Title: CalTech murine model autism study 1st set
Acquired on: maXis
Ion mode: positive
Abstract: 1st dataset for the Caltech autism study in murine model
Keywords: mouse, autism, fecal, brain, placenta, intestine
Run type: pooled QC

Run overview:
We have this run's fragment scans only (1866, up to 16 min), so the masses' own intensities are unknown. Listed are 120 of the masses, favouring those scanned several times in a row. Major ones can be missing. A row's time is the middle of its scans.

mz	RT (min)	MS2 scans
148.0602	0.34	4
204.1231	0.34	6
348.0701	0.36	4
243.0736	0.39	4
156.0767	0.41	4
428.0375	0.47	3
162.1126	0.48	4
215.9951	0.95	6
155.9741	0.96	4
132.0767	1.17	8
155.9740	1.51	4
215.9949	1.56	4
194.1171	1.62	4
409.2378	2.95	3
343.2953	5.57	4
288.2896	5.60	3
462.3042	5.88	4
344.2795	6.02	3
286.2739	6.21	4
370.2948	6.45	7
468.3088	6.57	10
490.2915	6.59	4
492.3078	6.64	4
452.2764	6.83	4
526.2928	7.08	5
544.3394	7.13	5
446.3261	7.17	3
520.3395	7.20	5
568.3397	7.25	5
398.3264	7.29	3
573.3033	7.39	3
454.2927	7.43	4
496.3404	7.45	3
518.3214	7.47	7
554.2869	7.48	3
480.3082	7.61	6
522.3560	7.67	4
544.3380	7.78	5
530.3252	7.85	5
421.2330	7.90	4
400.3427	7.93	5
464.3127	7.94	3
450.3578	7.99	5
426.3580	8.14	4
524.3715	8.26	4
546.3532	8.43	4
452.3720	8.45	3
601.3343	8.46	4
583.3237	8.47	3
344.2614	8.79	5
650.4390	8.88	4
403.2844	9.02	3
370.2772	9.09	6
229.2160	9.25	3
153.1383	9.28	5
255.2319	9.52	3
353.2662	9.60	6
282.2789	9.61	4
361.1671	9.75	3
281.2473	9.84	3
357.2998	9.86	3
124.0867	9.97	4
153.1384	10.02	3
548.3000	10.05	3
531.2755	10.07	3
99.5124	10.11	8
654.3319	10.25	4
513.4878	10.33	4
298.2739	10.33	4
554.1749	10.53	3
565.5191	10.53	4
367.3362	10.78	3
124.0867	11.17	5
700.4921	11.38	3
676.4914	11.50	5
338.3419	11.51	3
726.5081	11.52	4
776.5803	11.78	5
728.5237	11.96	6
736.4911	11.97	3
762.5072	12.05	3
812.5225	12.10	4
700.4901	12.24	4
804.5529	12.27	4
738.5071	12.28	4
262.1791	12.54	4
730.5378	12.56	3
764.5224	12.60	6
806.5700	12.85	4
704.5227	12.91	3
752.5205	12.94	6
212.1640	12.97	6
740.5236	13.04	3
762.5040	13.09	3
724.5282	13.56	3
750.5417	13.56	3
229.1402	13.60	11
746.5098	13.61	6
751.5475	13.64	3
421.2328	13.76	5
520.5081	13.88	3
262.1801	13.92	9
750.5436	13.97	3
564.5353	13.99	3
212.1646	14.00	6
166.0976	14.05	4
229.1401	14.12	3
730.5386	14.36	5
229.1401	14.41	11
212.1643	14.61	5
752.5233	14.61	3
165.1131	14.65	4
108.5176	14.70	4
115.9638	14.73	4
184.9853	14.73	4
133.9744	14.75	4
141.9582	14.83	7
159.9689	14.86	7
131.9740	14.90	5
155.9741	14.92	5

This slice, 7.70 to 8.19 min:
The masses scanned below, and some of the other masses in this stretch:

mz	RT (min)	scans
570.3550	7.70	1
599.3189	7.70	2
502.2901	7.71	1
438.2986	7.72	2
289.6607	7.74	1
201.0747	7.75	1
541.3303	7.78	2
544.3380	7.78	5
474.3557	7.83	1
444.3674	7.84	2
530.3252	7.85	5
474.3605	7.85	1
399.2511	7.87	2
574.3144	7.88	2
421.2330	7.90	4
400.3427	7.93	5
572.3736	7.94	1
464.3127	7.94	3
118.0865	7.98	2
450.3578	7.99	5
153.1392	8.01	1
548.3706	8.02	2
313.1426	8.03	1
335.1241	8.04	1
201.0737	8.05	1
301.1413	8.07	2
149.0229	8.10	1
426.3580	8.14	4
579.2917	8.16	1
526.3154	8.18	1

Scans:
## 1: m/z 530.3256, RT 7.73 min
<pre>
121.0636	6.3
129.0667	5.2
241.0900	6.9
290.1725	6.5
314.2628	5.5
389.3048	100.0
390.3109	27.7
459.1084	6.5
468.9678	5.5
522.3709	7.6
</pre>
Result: LPE 22:4, C27H48NO7P, [M+H]+; lysophosphatidylethanolamine by its class-specific fragments.
Peak assignments:
- 121.0636 = C8H9O+
- 389.3048 = C25H41O3+ loss of C2H8NO4P

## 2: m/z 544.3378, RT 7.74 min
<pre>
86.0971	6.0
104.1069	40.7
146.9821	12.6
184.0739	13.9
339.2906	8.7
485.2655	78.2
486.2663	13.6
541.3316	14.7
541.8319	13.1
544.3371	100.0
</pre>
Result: Likely formula C26H52NO7P ([M+Na]+, ion C26H52NNaO7P+). Class: Glycerophospholipids.
Peak assignments:
- 86.0971 = C5H12N+
- 104.1069 = C5H14NO+
- 146.9821 = C2H5NaO4P+
- 339.2906 = C21H39O3+
- 485.2655 = C23H43NaO7P+ loss of C3H9N
- 544.3371 = C26H52NNaO7P+ (precursor)

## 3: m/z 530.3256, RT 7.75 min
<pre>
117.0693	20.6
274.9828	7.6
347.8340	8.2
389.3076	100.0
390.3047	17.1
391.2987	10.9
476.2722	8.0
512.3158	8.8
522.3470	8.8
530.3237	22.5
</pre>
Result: lysophosphatidylethanolamine; LPE 22:4; C27H48NO7P; [M+H]+. The chain is known only by its carbons and double bonds.
Peak assignments:
- 117.0693 = C9H9+
- 389.3076 = C25H41O3+ loss of C2H8NO4P
- 391.2987 = C21H44O4P+ loss of C6H5NO3
- 512.3158 = C27H47NO6P+ loss of H2O
- 530.3237 = C27H49NO7P+ (precursor)

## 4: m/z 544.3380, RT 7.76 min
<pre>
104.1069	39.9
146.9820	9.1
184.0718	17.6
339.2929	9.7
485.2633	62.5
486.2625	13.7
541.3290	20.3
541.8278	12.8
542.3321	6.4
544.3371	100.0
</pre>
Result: Likely formula C26H52NO7P ([M+Na]+, ion C26H52NNaO7P+). Class: Glycerophospholipids.
Peak assignments:
- 104.1069 = C5H14NO+
- 146.9820 = C2H5NaO4P+
- 339.2929 = C24H37N+•
- 485.2633 = C23H43NaO7P+ loss of C3H9N

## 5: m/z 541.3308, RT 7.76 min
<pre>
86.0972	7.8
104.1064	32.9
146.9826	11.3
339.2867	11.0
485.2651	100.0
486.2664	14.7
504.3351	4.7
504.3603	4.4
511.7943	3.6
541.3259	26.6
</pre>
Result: No annotation.

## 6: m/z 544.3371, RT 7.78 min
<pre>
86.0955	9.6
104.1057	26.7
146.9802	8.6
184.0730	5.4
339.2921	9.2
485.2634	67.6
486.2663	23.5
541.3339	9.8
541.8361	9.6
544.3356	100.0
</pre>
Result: Likely formula C26H52NO7P ([M+Na]+, ion C26H52NNaO7P+). Class: Glycerophospholipids.
Peak assignments:
- 86.0955 = C5H12N+
- 104.1057 = C5H14NO+
- 339.2921 = C24H37N+•
- 485.2634 = C23H43NaO7P+ loss of C3H9N

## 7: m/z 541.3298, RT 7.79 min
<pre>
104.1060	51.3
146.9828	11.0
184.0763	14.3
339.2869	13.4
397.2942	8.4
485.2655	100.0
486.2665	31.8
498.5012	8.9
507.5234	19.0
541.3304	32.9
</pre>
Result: Mass differences fit C4H8 to 485.2655.

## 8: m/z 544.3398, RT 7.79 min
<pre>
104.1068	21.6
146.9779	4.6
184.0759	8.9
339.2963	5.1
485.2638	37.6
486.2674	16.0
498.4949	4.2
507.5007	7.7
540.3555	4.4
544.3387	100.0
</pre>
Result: Likely the lipid LPC 18:1 (C26H52NO7P, [M+Na]+). This ion alone may not settle the call.
Peak assignments:
- 104.1068 = C5H14NO+
- 184.0759 = C12H10NO+
- 485.2638 = C23H43NaO7P+ loss of C3H9N
- 544.3387 = C26H52NNaO7P+ (precursor)

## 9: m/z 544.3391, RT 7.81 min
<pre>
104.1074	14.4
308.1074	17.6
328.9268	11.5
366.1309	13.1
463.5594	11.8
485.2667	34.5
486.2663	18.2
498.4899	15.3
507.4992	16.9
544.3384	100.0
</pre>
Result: Tentative composition C26H52NNaO7P+. This scan alone may not settle the call.

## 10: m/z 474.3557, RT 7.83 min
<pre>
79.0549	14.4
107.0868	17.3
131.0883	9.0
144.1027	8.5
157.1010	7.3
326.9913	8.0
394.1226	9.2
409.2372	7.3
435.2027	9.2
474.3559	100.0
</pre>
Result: Tentative composition C29H48NO4+.

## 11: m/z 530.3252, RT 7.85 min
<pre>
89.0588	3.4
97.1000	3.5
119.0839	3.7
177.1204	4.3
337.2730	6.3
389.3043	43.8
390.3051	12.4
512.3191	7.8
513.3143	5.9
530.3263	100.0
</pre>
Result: Level 3: LPE 22:4 | C27H48NO7P | [M+H]+. The chain is known only by its carbons and double bonds.
Peak assignments:
- 97.1000 = C7H13+
- 337.2730 = C21H37O3+ loss of C6H12NO4P
- 389.3043 = C25H41O3+ loss of C2H8NO4P
- 530.3263 = C27H49NO7P+ (precursor)

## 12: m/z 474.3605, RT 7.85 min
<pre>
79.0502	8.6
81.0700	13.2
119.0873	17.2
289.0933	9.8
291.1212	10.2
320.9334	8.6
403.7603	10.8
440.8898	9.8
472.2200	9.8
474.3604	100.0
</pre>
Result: Tentative composition C29H48NO4+. This scan alone may not settle the call.

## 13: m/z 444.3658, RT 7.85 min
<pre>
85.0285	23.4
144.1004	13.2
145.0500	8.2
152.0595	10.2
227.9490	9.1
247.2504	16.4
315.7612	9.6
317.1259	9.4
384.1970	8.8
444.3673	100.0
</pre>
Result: acylcarnitine; CAR 18:0;O; C25H49NO5; [M+H]+.
Peak assignments:
- 85.0285 = C4H5O2+
- 145.0500 = C6H9O4+
- 444.3673 = C25H50NO5+ (precursor)

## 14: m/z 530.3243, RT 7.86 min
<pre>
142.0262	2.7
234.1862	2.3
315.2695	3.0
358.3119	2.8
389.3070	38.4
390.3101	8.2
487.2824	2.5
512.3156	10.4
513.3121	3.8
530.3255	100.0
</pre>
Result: Likely the lipid LPE 22:4 (C27H48NO7P, [M+H]+).
Peak assignments:
- 142.0262 = C2H9NO4P+
- 234.1862 = C15H24NO+
- 315.2695 = C22H35O+
- 358.3119 = C24H40NO+ loss of C3H9O6P
- 389.3070 = C25H41O3+ loss of C2H8NO4P
- 487.2824 = C25H44O7P+ loss of C2H5N
- 512.3156 = C27H47NO6P+ loss of H2O
- 530.3255 = C27H49NO7P+ (precursor)

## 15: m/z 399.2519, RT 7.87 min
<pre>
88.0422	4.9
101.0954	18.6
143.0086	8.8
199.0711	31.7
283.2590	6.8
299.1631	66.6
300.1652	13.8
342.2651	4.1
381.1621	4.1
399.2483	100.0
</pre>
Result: Tentatively Tri(butoxyethyl)phosphate, CCCCOCCOP(=O)(OCCOCCCC)OCCOCCCC (C18H39O7P, [M+H]+). This ion alone may not settle the call.
Peak assignments:
- 101.0954 = C6H13O+
- 299.1631 = C12H28O6P+ loss of C6H12O
- 399.2483 = C18H40O7P+ (precursor)

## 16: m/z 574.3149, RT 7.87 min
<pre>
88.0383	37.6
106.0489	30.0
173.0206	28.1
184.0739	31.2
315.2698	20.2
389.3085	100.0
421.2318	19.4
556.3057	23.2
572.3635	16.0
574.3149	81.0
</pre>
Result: Tentative composition C28H49NO9P+. Class: Glycerophospholipids.
Peak assignments:
- 88.0383 = C3H6NO2+
- 106.0489 = C3H8NO3+
- 173.0206 = C3H10O6P+
- 184.0739 = C5H15NO4P+
- 315.2698 = C22H35O+
- 421.2318 = C20H38O7P+ loss of C8H11NO2
- 556.3057 = C28H47NO8P+ loss of H2O
- 574.3149 = C28H49NO9P+ (precursor)

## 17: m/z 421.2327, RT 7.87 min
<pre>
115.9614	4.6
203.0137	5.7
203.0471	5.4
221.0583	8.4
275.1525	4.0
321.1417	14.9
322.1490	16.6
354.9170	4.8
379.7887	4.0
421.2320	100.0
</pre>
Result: Appears at about the same time as scan 15, and the two masses fit one molecule, C18H39O7P, as [M+H]+ there and [M+Na]+ here. Tentatively Tri(butoxyethyl)phosphate, CCCCOCCOP(=O)(OCCOCCCC)OCCOCCCC (C18H39O7P, [M+Na]+).

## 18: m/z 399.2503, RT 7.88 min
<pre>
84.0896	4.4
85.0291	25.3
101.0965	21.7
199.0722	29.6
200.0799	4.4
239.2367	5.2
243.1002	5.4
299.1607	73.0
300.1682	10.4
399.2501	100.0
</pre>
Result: Level 3: C18H39O7P | [M+H]+ | Tri(butoxyethyl)phosphate or isomer | CCCCOCCOP(=O)(OCCOCCCC)OCCOCCCC. Belongs to Organic acids and derivatives / Organic phosphoric acids and derivatives.
Peak assignments:
- 101.0965 = C6H13O+
- 199.0722 = C6H16O5P+
- 243.1002 = C8H20O6P+ loss of C10H20O
- 299.1607 = C12H28O6P+ loss of C6H12O
- 399.2501 = C18H40O7P+ (precursor)

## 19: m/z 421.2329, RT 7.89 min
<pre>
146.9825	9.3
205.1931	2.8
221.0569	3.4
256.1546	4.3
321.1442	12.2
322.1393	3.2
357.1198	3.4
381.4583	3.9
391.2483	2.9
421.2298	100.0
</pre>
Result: Comes out with scan 15, and together they fit one molecule, C18H39O7P, as [M+H]+ there and [M+Na]+ here. Tentatively Tri(butoxyethyl)phosphate, CCCCOCCOP(=O)(OCCOCCCC)OCCOCCCC (C18H39O7P, [M+Na]+).

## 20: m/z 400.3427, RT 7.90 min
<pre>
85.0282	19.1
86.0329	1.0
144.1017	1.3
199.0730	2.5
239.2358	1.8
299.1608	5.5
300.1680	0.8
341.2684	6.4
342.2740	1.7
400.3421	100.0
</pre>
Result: acylcarnitine; CAR 16:0; C23H45NO4; [M+H]+.
Peak assignments:
- 85.0282 = C4H5O2+
- 144.1017 = C7H14NO2+
- 239.2358 = C16H31O+ loss of C7H15NO3
- 341.2684 = C20H37O4+ loss of C3H9N
- 400.3421 = C23H46NO4+ (precursor)

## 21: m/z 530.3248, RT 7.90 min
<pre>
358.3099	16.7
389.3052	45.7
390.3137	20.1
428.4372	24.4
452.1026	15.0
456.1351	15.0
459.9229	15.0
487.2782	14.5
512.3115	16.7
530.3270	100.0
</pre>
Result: Tentatively the lipid LPE 22:4 (C27H48NO7P, [M+H]+).

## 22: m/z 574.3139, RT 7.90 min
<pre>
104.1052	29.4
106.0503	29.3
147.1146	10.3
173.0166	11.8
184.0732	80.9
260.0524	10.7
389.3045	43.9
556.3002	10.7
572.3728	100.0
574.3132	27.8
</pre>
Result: Ion formula C28H49NO9P+; adduct and structure open. Class: Glycerophospholipids.
Peak assignments:
- 106.0503 = C3H8NO3+
- 184.0732 = C5H15NO4P+
- 260.0524 = C6H15NO8P+
- 389.3045 = C25H41O3+ loss of C3H8NO6P
- 556.3002 = C28H47NO8P+ loss of H2O
- 574.3132 = C28H49NO9P+ (precursor)

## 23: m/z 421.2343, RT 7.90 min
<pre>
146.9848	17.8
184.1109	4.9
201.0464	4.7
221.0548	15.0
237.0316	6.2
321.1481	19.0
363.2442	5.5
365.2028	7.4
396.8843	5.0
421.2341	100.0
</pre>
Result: Comes out with scan 15, and together they fit one molecule, C18H39O7P, as [M+H]+ there and [M+Na]+ here. That would make the ion C18H39NaO7P+.

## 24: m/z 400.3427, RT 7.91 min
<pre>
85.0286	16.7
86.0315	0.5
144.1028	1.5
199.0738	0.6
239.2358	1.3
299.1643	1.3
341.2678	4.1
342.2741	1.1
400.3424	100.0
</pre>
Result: CAR 16:0, C23H45NO4, [M+H]+; acylcarnitine by its class-specific fragments.
Peak assignments:
- 85.0286 = C4H5O2+
- 144.1028 = C7H14NO2+
- 239.2358 = C16H31O+ loss of C7H15NO3
- 341.2678 = C20H37O4+ loss of C3H9N
- 400.3424 = C23H46NO4+ (precursor)

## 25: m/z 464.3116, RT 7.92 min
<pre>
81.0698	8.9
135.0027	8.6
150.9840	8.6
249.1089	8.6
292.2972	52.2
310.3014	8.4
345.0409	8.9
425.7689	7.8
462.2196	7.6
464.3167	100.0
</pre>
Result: Tentative composition C23H47NO6P+.

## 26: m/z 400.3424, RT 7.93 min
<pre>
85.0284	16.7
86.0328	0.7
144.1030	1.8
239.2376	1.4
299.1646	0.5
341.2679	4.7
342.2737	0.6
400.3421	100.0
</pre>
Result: acylcarnitine; CAR 16:0; C23H45NO4; [M+H]+.
Peak assignments:
- 85.0284 = C4H5O2+
- 144.1030 = C7H14NO2+
- 239.2376 = C16H31O+ loss of C7H15NO3
- 341.2679 = C20H37O4+ loss of C3H9N
- 400.3421 = C23H46NO4+ (precursor)

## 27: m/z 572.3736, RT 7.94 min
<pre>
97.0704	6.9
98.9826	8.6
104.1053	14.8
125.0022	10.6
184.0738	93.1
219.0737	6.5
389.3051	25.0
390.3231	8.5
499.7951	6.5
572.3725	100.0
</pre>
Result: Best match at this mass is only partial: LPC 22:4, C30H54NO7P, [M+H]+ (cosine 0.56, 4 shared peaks).

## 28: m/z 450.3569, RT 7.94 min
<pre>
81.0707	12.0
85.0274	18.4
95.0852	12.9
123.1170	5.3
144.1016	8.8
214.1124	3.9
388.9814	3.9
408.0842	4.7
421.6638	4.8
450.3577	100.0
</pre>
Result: Tentative composition C27H48NO4+.

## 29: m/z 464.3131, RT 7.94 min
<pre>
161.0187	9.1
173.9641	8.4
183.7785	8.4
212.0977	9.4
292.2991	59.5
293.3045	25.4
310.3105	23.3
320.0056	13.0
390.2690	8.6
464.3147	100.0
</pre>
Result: Tentative composition C23H47NO6P+.

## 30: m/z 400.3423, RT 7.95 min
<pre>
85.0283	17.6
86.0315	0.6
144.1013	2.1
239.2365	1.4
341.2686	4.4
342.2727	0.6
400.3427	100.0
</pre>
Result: [M+H]+ of CAR 16:0, C23H45NO4 (rule-based lipid annotation).
Peak assignments:
- 85.0283 = C4H5O2+
- 144.1013 = C7H14NO2+
- 239.2365 = C16H31O+ loss of C7H15NO3
- 341.2686 = C20H37O4+ loss of C3H9N
- 400.3427 = C23H46NO4+ (precursor)

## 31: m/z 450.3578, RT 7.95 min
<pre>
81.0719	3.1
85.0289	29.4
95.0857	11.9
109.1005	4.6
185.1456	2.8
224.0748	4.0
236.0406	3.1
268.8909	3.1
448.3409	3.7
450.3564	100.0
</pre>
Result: Ion formula C27H48NO4+; adduct and structure open.
Peak assignments:
- 85.0289 = C4H5O2+
- 95.0857 = C7H11+
- 109.1005 = C8H13+
- 450.3564 = C27H48NO4+ (precursor)

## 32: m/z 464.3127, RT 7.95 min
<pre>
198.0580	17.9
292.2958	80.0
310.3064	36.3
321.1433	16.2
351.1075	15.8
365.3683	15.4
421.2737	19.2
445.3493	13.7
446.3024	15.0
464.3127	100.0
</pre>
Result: Tentative composition C23H47NO6P+.

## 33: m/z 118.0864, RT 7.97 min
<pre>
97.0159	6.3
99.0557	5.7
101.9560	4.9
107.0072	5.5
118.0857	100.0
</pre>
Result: Tentative composition C5H12NO2+.

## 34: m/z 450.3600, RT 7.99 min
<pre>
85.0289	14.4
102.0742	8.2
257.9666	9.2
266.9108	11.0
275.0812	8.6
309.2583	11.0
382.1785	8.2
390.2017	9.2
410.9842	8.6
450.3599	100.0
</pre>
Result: Tentative composition C27H48NO4+. This scan alone may not settle the call.

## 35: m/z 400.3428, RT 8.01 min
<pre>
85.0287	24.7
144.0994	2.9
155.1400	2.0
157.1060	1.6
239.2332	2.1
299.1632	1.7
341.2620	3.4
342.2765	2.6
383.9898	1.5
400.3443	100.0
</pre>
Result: Ion formula C23H46NO4+; adduct and structure open. This scan alone may not settle the call.
Peak assignments:
- 85.0287 = C4H5O2+
- 400.3443 = C23H46NO4+ (precursor)

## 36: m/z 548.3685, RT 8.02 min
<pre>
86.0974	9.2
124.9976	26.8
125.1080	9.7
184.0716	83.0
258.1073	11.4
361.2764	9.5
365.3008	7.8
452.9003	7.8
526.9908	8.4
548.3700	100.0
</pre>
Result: Level 3: LPC 20:2 | C28H54NO7P | [M+H]+.
Peak assignments:
- 86.0974 = C5H12N+
- 548.3700 = C28H55NO7P+ (precursor)

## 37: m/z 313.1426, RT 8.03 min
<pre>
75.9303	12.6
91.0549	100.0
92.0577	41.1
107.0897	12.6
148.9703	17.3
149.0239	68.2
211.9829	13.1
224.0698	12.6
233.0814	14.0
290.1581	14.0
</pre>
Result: [M+H]+ of C19H20O4; a weak lead is Benzyl butyl phthalate, CCCCOC(=O)c1ccccc1C(=O)OCc1ccccc1 or something close to it. Class: Benzene and substituted derivatives.
Peak assignments:
- 91.0549 = C7H7+
- 149.0239 = C8H5O3+ loss of C11H16O
- 233.0814 = C13H13O4+ loss of C6H8

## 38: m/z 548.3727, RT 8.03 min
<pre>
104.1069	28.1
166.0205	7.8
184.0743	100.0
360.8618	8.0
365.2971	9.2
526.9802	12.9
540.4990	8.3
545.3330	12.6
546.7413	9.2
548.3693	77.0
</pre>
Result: [M+H]+ of LPC 20:2, C28H54NO7P (rule-based lipid annotation).
Peak assignments:
- 104.1069 = C5H14NO+
- 548.3693 = C28H55NO7P+ (precursor)

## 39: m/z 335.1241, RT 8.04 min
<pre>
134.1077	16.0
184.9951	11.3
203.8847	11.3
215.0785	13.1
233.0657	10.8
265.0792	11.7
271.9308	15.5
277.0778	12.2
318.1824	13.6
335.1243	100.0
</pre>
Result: Appears at about the same time as scan 37, and the two masses fit one molecule, C19H20O4, as [M+H]+ there and [M+Na]+ here. That would make the ion C19H20NaO4+.

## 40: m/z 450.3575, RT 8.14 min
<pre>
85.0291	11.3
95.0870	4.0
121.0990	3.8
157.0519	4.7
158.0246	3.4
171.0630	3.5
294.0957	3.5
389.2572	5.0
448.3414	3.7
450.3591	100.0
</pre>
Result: Tentative composition C27H48NO4+.

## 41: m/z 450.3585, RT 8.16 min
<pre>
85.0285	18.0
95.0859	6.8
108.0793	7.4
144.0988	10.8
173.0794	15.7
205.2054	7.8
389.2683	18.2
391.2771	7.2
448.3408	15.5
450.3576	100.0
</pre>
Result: Tentative composition C27H48NO4+. This scan alone may not settle the call.

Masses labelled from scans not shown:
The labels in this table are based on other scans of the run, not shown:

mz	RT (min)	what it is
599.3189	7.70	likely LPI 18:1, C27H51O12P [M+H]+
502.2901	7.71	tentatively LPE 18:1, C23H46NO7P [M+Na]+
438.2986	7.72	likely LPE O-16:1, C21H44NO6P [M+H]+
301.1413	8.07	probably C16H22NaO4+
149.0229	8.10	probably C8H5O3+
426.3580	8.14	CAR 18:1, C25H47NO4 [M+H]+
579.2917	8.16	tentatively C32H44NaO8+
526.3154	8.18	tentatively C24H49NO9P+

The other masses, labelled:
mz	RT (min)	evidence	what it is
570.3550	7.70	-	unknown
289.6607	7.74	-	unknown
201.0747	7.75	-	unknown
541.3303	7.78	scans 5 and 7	unknown
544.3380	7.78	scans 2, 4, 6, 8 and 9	likely LPC 18:1, C26H52NO7P [M+Na]+
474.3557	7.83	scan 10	tentatively C29H48NO4+
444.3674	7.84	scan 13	CAR 18:0;O, C25H49NO5 [M+H]+
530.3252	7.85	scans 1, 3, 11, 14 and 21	LPE 22:4, C27H48NO7P [M+H]+
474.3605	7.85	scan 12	tentatively C29H48NO4+
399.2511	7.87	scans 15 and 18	tentatively Tri(butoxyethyl)phosphate, C18H39O7P [M+H]+, usually a lab contaminant
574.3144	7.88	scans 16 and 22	tentatively C28H49NO9P+
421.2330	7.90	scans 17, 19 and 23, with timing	probably [M+Na]+ of the molecule that gives 399.2511 (tentatively Tri(butoxyethyl)phosphate), usually a lab contaminant
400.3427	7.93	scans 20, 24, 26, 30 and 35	CAR 16:0, C23H45NO4 [M+H]+
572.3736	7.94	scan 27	unknown
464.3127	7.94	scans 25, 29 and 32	tentatively C23H47NO6P+
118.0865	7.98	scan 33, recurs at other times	tentatively C5H12NO2+ (perhaps background, or a peak's tail)
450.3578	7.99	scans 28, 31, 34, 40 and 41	tentatively C27H48NO4+
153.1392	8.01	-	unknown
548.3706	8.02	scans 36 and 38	LPC 20:2, C28H54NO7P [M+H]+
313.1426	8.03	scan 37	tentatively Benzyl butyl phthalate or an isomer, C19H20O4 [M+H]+, usually a lab contaminant
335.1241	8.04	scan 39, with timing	probably [M+Na]+ of the molecule that gives 313.1426 (tentatively Benzyl butyl phthalate or an isomer), usually a lab contaminant
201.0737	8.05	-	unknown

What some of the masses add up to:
- At 7.87 min, 2 masses probably come from one molecule, tentatively Tri(butoxyethyl)phosphate (C18H39O7P), usually a lab contaminant: 399.2511 [M+H]+ and 421.2330 [M+Na]+.
- At 8.03 min, 2 masses probably come from one molecule, tentatively Benzyl butyl phthalate or an isomer (C19H20O4), usually a lab contaminant: 313.1426 [M+H]+ and 335.1241 [M+Na]+.